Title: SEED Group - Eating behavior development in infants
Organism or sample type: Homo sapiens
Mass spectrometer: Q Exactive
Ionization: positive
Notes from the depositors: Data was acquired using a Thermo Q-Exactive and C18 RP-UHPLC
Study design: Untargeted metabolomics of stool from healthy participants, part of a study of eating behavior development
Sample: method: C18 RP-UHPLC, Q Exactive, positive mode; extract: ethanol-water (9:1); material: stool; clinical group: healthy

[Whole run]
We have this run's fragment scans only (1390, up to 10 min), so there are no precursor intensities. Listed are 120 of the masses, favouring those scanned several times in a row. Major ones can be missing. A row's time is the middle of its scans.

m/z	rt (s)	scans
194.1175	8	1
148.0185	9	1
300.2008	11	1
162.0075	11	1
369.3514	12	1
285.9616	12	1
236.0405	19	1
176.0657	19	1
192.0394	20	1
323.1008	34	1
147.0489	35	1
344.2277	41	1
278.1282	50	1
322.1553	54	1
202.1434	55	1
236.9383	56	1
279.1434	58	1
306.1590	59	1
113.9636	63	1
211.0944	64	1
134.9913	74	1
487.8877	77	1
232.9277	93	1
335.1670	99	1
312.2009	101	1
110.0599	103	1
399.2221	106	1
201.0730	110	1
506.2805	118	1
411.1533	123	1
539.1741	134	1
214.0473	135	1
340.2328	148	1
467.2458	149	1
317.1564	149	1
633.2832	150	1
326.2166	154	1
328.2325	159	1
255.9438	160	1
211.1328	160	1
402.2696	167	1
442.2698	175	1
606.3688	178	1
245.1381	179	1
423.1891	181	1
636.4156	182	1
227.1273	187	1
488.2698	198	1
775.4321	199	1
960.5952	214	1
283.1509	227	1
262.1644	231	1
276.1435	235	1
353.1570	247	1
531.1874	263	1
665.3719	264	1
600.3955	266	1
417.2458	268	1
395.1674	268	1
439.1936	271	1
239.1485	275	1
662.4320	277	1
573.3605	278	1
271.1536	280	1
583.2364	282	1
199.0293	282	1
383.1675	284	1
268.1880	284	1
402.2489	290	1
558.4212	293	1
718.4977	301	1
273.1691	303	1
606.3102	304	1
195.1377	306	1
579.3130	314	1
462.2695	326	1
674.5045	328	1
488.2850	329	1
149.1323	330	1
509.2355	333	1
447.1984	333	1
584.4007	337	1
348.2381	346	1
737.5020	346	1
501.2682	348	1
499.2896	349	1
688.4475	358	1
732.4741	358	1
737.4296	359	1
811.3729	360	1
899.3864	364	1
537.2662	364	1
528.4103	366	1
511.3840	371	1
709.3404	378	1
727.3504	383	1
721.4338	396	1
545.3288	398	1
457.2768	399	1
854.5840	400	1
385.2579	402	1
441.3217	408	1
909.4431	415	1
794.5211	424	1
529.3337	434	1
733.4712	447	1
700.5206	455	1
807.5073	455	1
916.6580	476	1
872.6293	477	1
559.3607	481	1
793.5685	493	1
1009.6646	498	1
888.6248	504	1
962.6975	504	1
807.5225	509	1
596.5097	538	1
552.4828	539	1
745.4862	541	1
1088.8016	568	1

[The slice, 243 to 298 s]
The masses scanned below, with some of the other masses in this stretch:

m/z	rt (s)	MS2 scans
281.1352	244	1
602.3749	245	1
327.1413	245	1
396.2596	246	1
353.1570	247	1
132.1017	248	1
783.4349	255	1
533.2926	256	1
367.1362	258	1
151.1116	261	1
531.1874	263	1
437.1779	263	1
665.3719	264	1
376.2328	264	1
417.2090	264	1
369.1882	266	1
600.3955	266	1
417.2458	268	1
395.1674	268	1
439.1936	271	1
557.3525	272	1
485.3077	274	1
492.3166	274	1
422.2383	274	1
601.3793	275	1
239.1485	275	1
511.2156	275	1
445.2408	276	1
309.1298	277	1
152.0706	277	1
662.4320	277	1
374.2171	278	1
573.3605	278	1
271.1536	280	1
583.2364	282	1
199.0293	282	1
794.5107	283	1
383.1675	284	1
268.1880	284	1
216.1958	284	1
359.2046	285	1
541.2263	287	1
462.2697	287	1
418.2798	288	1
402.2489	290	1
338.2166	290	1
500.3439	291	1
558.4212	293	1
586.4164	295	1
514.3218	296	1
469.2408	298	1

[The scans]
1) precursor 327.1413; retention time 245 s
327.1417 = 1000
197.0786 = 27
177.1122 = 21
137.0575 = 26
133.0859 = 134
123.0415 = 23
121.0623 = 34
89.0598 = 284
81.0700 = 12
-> Composition C14H24NaO7+; not identified further. This ion alone may not settle the call. (p = 0.92).
Fragment ions: 81.0700 C6H9+ | 89.0598 C4H9O2+ | 121.0623 C6H10NaO+ | 123.0415 C5H8NaO2+ | 137.0575 C6H10NaO2+ | 177.1122 C8H17O4+ | 197.0786 C8H14NaO4+ | 327.1417 C14H24NaO7+ precursor

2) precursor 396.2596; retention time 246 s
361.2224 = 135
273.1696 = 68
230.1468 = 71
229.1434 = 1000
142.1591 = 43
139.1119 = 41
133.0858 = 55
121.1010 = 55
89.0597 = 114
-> Precursor loses H2O + NH3 to 361.2224. Small ions: 121.1010 C9H13+, 89.0597 C4H9O2+. Formula candidates: C18H38NO8+ 0.11. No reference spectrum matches.

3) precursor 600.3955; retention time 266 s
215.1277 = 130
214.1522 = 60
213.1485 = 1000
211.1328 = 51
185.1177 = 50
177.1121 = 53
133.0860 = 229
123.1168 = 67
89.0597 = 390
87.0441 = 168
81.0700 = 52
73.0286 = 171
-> Best ion formula, uncertain: C32H55N3NaO6+. This ion alone may not settle the call. (p = 0.59).
Fragment ions: 73.0286 C3H5O2+ | 81.0700 C6H9+ | 87.0441 C4H7O2+ | 123.1168 C9H15+ | 185.1177 C10H17O3+ | 211.1328 C12H19O3+ | 213.1485 C12H21O3+ | 215.1277 C11H19O4+

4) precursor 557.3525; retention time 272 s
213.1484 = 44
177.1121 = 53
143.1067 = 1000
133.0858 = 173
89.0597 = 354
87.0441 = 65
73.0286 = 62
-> Likely CCCCCC(=O)OCCOCCOCCOCCOCCOCCOCCOCCOCCOCCO (C26H52O12, [M+H]+). (p = 0.74). Class: Fatty Acyls.
Fragment ions: 73.0286 C3H5O2+ | 87.0441 C4H7O2+ | 89.0597 C4H9O2+ (*CCOCCO) | 143.1067 C8H15O2+ (*CCOC(=O)CCCCC) | 177.1121 C8H17O4+ (*CCOCCOCCOCCO) | 213.1484 C12H21O3+
Ranked candidates for C26H52O12 [M+H]+: 74% CCCCCC(=O)OCCOCCOCCOCCOCCOCCOCCOCCOCCOCCO | 26% none of these

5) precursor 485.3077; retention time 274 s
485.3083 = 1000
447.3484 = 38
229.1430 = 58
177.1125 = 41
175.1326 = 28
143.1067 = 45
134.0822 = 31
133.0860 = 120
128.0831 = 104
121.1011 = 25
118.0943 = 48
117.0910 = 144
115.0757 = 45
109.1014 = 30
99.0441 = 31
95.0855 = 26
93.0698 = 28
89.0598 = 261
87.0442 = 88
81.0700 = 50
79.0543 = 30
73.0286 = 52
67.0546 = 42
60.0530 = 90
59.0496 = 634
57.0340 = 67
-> Small ions: 143.1067 C8H15O2+, 117.0910 C6H13O2+, 115.0757 C6H11O2+, 89.0598 C4H9O2+, 87.0442 C4H7O2+, 81.0700 C6H9+, 73.0286 C3H5O2+, 67.0546 C5H7+, 59.0496 C3H7O+, 57.0340 C3H5O+. Formula candidates: C24H46NaO8+ 0.17. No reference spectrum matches.

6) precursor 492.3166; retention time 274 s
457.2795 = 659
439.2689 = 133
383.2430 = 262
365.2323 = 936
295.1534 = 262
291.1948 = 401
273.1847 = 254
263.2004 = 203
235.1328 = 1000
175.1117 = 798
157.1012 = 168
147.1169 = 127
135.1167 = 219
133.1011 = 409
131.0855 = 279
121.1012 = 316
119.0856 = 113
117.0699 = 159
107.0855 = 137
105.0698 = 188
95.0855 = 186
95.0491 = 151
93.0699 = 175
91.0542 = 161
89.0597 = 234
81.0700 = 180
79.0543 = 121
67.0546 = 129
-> Precursor loses H2O + NH3 to 457.2795. Small ions: 157.1012 C12H13+, 147.1169 C11H15+, 135.1167 C10H15+, 131.0855 C10H11+, 121.1012 C9H13+, 119.0856 C9H11+, 117.0699 C9H9+, 107.0855 C8H11+, 105.0698 C8H9+, 95.0855 C7H11+, 95.0491 C6H7O+, 93.0699 C7H9+, 91.0542 C7H7+, 89.0597 C4H9O2+, 81.0700 C6H9+, 79.0543 C6H7+, 67.0546 C5H7+. No formula scored well. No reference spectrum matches.

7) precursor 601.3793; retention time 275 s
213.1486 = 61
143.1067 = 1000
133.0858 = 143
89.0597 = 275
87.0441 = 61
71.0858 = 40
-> Best ion formula, uncertain: C28H57O13+. (p = 0.79).
Fragment ions: 71.0858 C5H11+ | 87.0441 C4H7O2+ | 89.0597 C4H9O2+ | 143.1067 C8H15O2+ | 213.1486 C12H21O3+

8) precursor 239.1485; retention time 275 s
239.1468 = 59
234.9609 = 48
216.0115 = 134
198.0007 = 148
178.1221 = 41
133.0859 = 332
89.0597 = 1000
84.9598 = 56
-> Likely pentaethylene glycol, OCCOCCOCCOCCOCCO (C10H22O6, [M+H]+). (p = 0.85). Class: Organooxygen compounds.
Fragment ions: 89.0597 C4H9O2+ (*CCOCCO) | 239.1468 C10H23O6+ precursor
Ranked candidates for C10H22O6 [M+H]+: 85% pentaethylene glycol, OCCOCCOCCOCCOCCO | 15% none of these

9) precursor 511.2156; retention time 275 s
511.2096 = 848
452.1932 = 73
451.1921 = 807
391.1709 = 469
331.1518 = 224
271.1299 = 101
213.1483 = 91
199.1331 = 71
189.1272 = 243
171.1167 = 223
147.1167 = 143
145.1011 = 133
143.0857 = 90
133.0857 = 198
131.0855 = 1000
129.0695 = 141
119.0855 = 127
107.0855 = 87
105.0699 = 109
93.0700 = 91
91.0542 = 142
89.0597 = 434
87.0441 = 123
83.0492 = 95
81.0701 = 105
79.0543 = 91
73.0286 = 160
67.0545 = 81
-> Precursor loses C6H12O6 to 331.1518. Small ions: 171.1167 C13H15+, 147.1167 C11H15+, 145.1011 C11H13+, 143.0857 C11H11+, 131.0855 C10H11+, 129.0695 C10H9+, 119.0855 C9H11+, 107.0855 C8H11+, 105.0699 C8H9+, 93.0700 C7H9+, 91.0542 C7H7+, 89.0597 C4H9O2+, 87.0441 C4H7O2+, 83.0492 C5H7O+, 81.0701 C6H9+, 79.0543 C6H7+, 73.0286 C3H5O2+, 67.0545 C5H7+. No formula scored well. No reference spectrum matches.

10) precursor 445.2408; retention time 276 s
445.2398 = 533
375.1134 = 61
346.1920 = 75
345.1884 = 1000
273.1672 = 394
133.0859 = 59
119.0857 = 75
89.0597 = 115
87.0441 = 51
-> Best ion formula, uncertain: C18H33N6O7+. The call may need more than this one scan. (p = 0.70).
Fragment ions: 87.0441 C4H7O2+ | 89.0597 C4H9O2+ | 119.0857 C9H11+ | 273.1672 C10H21N6O3+ | 345.1884 C13H25N6O5+ | 445.2398 C18H33N6O7+ precursor

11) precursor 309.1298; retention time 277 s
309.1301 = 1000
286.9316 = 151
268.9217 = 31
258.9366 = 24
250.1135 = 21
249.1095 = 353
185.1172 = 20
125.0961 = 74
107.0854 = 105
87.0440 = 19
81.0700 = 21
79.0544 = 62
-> Best ion formula, uncertain: C14H22NaO6+. This scan alone may not settle the call. (p = 0.73).
Fragment ions: 79.0544 C6H7+ | 81.0700 C6H9+ | 87.0440 C4H7O2+ | 107.0854 C8H11+ | 125.0961 C8H13O+ | 185.1172 C10H17O3+ | 249.1095 C12H18NaO4+ (C2H4O2 lost) | 309.1301 C14H22NaO6+ precursor

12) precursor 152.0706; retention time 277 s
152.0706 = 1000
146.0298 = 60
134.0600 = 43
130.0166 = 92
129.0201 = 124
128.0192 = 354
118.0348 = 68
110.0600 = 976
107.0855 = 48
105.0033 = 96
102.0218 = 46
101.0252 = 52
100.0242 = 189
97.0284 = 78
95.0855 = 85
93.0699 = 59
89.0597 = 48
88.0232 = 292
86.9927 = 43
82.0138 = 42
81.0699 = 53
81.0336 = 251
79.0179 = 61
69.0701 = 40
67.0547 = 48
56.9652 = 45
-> Tentatively Acetaminophen, CC(=O)Nc1ccc(O)cc1 or a related isomer (C8H9NO2, [M+H]+). (p = 0.62).
Fragment ions: 67.0547 C5H7+ (C3H3NO2 lost) | 69.0701 C5H9+ (C3HNO2 lost) | 79.0179 C5H3O+ (C3H7NO lost) | 81.0336 C5H5O+ (C3H5NO lost) | 81.0699 C6H9+ (C2HNO2 lost) | 93.0699 C7H9+ (CHNO2 lost) | 97.0284 C5H5O2+ (C3H5N lost) | 110.0600 C6H8NO+ (C2H2O lost) | 134.0600 C8H8NO+ (H2O lost) | 152.0706 C8H10NO2+ precursor
Ranked candidates for C8H9NO2 [M+H]+: 26% Acetaminophen, CC(=O)Nc1ccc(O)cc1 | 74% none of these

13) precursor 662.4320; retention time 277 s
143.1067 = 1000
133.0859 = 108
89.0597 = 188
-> Likely CCCCCC(=O)OCCOCCOCCOCCOCCOCCOCCOCCOCCOCCOCCOCCO (C30H60O14, [M+NH4]+). (p = 0.74). Class: Fatty Acyls.
Fragment ions: 89.0597 C4H9O2+ (*CCOCCO) | 143.1067 C8H15O2+ (*CCOC(=O)CCCCC)
Ranked candidates for C30H60O14 [M+NH4]+: 74% CCCCCC(=O)OCCOCCOCCOCCOCCOCCOCCOCCOCCOCCOCCOCCO | 26% none of these

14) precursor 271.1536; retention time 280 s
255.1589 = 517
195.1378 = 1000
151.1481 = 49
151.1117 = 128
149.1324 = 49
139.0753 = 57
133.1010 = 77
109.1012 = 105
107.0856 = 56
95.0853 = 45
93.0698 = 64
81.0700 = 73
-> Best ion formula, uncertain: C14H23O5+. (p = 0.65).
Fragment ions: 81.0700 C6H9+ | 93.0698 C7H9+ | 95.0853 C7H11+ | 107.0856 C8H11+ | 109.1012 C8H13+ | 139.0753 C8H11O2+ | 149.1324 C11H17+ | 151.1117 C10H15O+ | 151.1481 C11H19+ | 195.1378 C12H19O2+ (C2H4O3 lost)

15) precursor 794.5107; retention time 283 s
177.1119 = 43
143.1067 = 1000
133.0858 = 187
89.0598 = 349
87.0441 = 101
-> Ion C36H76NO17+, likely [M+NH4]+ of C36H72O17; structure open. (p = 0.95).
Fragment ions: 87.0441 C4H7O2+ | 89.0598 C4H9O2+ | 143.1067 C8H15O2+ | 177.1119 C8H17O4+
Ranked candidates for C36H72O17 [M+NH4]+: 15% CCCCCC(=O)OCCOCCOCCOCCOCCOCCOCCOCCOCCOCCOCCOCCOCCOCCOCCO (in silico) | 7% CCC(C)(C)C(=O)OCCOCCOCCOCCOCCOCCOCCOCCOCCOCCOCCOCCOCCOCCOCCO | 78% none of these

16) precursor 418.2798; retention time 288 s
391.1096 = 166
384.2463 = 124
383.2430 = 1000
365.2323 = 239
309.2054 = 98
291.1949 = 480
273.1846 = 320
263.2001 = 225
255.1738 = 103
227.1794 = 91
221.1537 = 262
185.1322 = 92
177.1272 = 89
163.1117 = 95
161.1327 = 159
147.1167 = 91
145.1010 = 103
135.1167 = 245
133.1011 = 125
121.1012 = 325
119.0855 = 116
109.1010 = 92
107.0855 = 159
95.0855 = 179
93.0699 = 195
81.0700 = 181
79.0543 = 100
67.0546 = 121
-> Tentatively the lipid MG 18:3;O3 (C21H36O7, [M+NH4]+). (p = 0.55).
Fragment ions: 67.0546 C5H7+ | 79.0543 C6H7+ | 81.0700 C6H9+ | 93.0699 C7H9+ | 95.0855 C7H11+ | 107.0855 C8H11+ | 109.1010 C8H13+ | 119.0855 C9H11+ | 121.1012 C9H13+ | 135.1167 C10H15+ | 145.1010 C11H13+ | 147.1167 C11H15+ | 161.1327 C12H17+ | 163.1117 C11H15O+ | 177.1272 C12H17O+ | 185.1322 C14H17+ | 221.1537 C14H21O2+ | 227.1794 C17H23+ | 255.1738 C18H23O+ | 273.1846 C18H25O2+ | 291.1949 C18H27O3+ | 309.2054 C18H29O4+ | 365.2323 C21H33O5+ (2 H2O + NH3 lost) | 383.2430 C21H35O6+ (H2O + NH3 lost)

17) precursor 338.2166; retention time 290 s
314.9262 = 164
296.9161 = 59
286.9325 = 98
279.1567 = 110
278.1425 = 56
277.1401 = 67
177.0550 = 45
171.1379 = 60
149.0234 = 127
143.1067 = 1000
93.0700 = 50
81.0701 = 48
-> Small ions: 171.1379 C10H19O2+, 143.1067 C8H15O2+. Formula candidates: C15H32NO7+ 0.19. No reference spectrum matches.

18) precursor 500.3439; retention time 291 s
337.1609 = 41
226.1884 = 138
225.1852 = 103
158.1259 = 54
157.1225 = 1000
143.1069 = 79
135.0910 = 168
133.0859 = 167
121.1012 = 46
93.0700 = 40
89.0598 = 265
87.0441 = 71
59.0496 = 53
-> Ion C23H50NO10+, likely [M+NH4]+ of C23H46O10; structure open. (p = 0.97).
Fragment ions: 59.0496 C3H7O+ | 87.0441 C4H7O2+ | 89.0598 C4H9O2+ | 93.0700 C7H9+ | 121.1012 C9H13+ | 143.1069 C8H15O2+ | 157.1225 C9H17O2+ | 225.1852 C14H25O2+
Ranked candidates for C23H46O10 [M+NH4]+: 43% CCCCCCC(=O)OCCOCCOCCOCCOCCOCCOCCOCCO | 57% none of these

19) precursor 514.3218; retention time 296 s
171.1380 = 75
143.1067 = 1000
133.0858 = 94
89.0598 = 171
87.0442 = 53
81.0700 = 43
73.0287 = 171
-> Ion C23H48NO11+, likely [M+NH4]+ of C23H44O11; structure open. (p = 0.98).
Fragment ions: 73.0287 C3H5O2+ | 81.0700 C6H9+ | 87.0442 C4H7O2+ | 89.0598 C4H9O2+ | 143.1067 C8H15O2+ | 171.1380 C10H19O2+
Ranked candidates for C23H44O11 [M+NH4]+: 10% CCCCCC(=O)OCCOCCOCCOCCOCCOCCOCCOCCC(=O)O | 9% CCCCCC(=O)OCCOCCOCCOCCOCCOCCOCCOCC(=O)OC | 81% none of these

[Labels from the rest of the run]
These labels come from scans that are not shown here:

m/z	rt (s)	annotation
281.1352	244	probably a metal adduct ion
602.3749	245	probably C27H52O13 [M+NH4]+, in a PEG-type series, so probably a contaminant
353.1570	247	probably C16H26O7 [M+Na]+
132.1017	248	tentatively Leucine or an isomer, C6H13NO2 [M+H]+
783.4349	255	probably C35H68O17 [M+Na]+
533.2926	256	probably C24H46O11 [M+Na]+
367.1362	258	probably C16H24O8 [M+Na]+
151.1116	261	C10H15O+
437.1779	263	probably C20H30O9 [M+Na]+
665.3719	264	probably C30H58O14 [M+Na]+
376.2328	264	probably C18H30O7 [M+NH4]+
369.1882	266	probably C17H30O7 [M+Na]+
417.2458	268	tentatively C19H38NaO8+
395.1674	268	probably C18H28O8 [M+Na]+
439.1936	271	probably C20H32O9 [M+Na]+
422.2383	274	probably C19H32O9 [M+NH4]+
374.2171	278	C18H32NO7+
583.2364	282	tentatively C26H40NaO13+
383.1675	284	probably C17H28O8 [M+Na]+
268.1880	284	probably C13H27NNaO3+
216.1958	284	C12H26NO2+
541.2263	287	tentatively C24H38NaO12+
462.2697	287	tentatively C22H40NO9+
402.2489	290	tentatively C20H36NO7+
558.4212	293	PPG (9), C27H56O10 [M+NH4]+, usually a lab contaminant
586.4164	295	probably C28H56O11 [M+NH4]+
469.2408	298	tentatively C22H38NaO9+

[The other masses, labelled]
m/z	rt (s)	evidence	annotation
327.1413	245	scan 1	probably C14H24NaO7+
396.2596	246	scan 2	no label
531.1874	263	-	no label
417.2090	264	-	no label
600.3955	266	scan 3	tentatively C32H55N3NaO6+
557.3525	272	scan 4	likely CCCCCC(=O)OCCOCCOCCOCCOCCOCCOCCOCCOCCOCCO, C26H52O12 [M+H]+, usually a lab contaminant
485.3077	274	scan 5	no label
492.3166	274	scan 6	no label
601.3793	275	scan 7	tentatively C28H57O13+
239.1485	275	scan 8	likely pentaethylene glycol, C10H22O6 [M+H]+, usually a lab contaminant
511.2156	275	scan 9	no label
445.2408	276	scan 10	tentatively C18H33N6O7+
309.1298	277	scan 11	tentatively C14H22NaO6+
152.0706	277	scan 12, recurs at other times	tentatively Acetaminophen or an isomer, C8H9NO2 [M+H]+ (perhaps background, or a peak's tail)
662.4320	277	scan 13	likely CCCCCC(=O)OCCOCCOCCOCCOCCOCCOCCOCCOCCOCCOCCOCCO, C30H60O14 [M+NH4]+, usually a lab contaminant
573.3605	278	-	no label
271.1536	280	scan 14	tentatively C14H23O5+
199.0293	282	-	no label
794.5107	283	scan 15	probably C36H72O17 [M+NH4]+
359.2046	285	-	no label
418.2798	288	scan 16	tentatively MG 18:3;O3, C21H36O7 [M+NH4]+
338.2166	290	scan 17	no label
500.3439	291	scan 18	probably C23H46O10 [M+NH4]+
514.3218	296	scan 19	probably C23H44O11 [M+NH4]+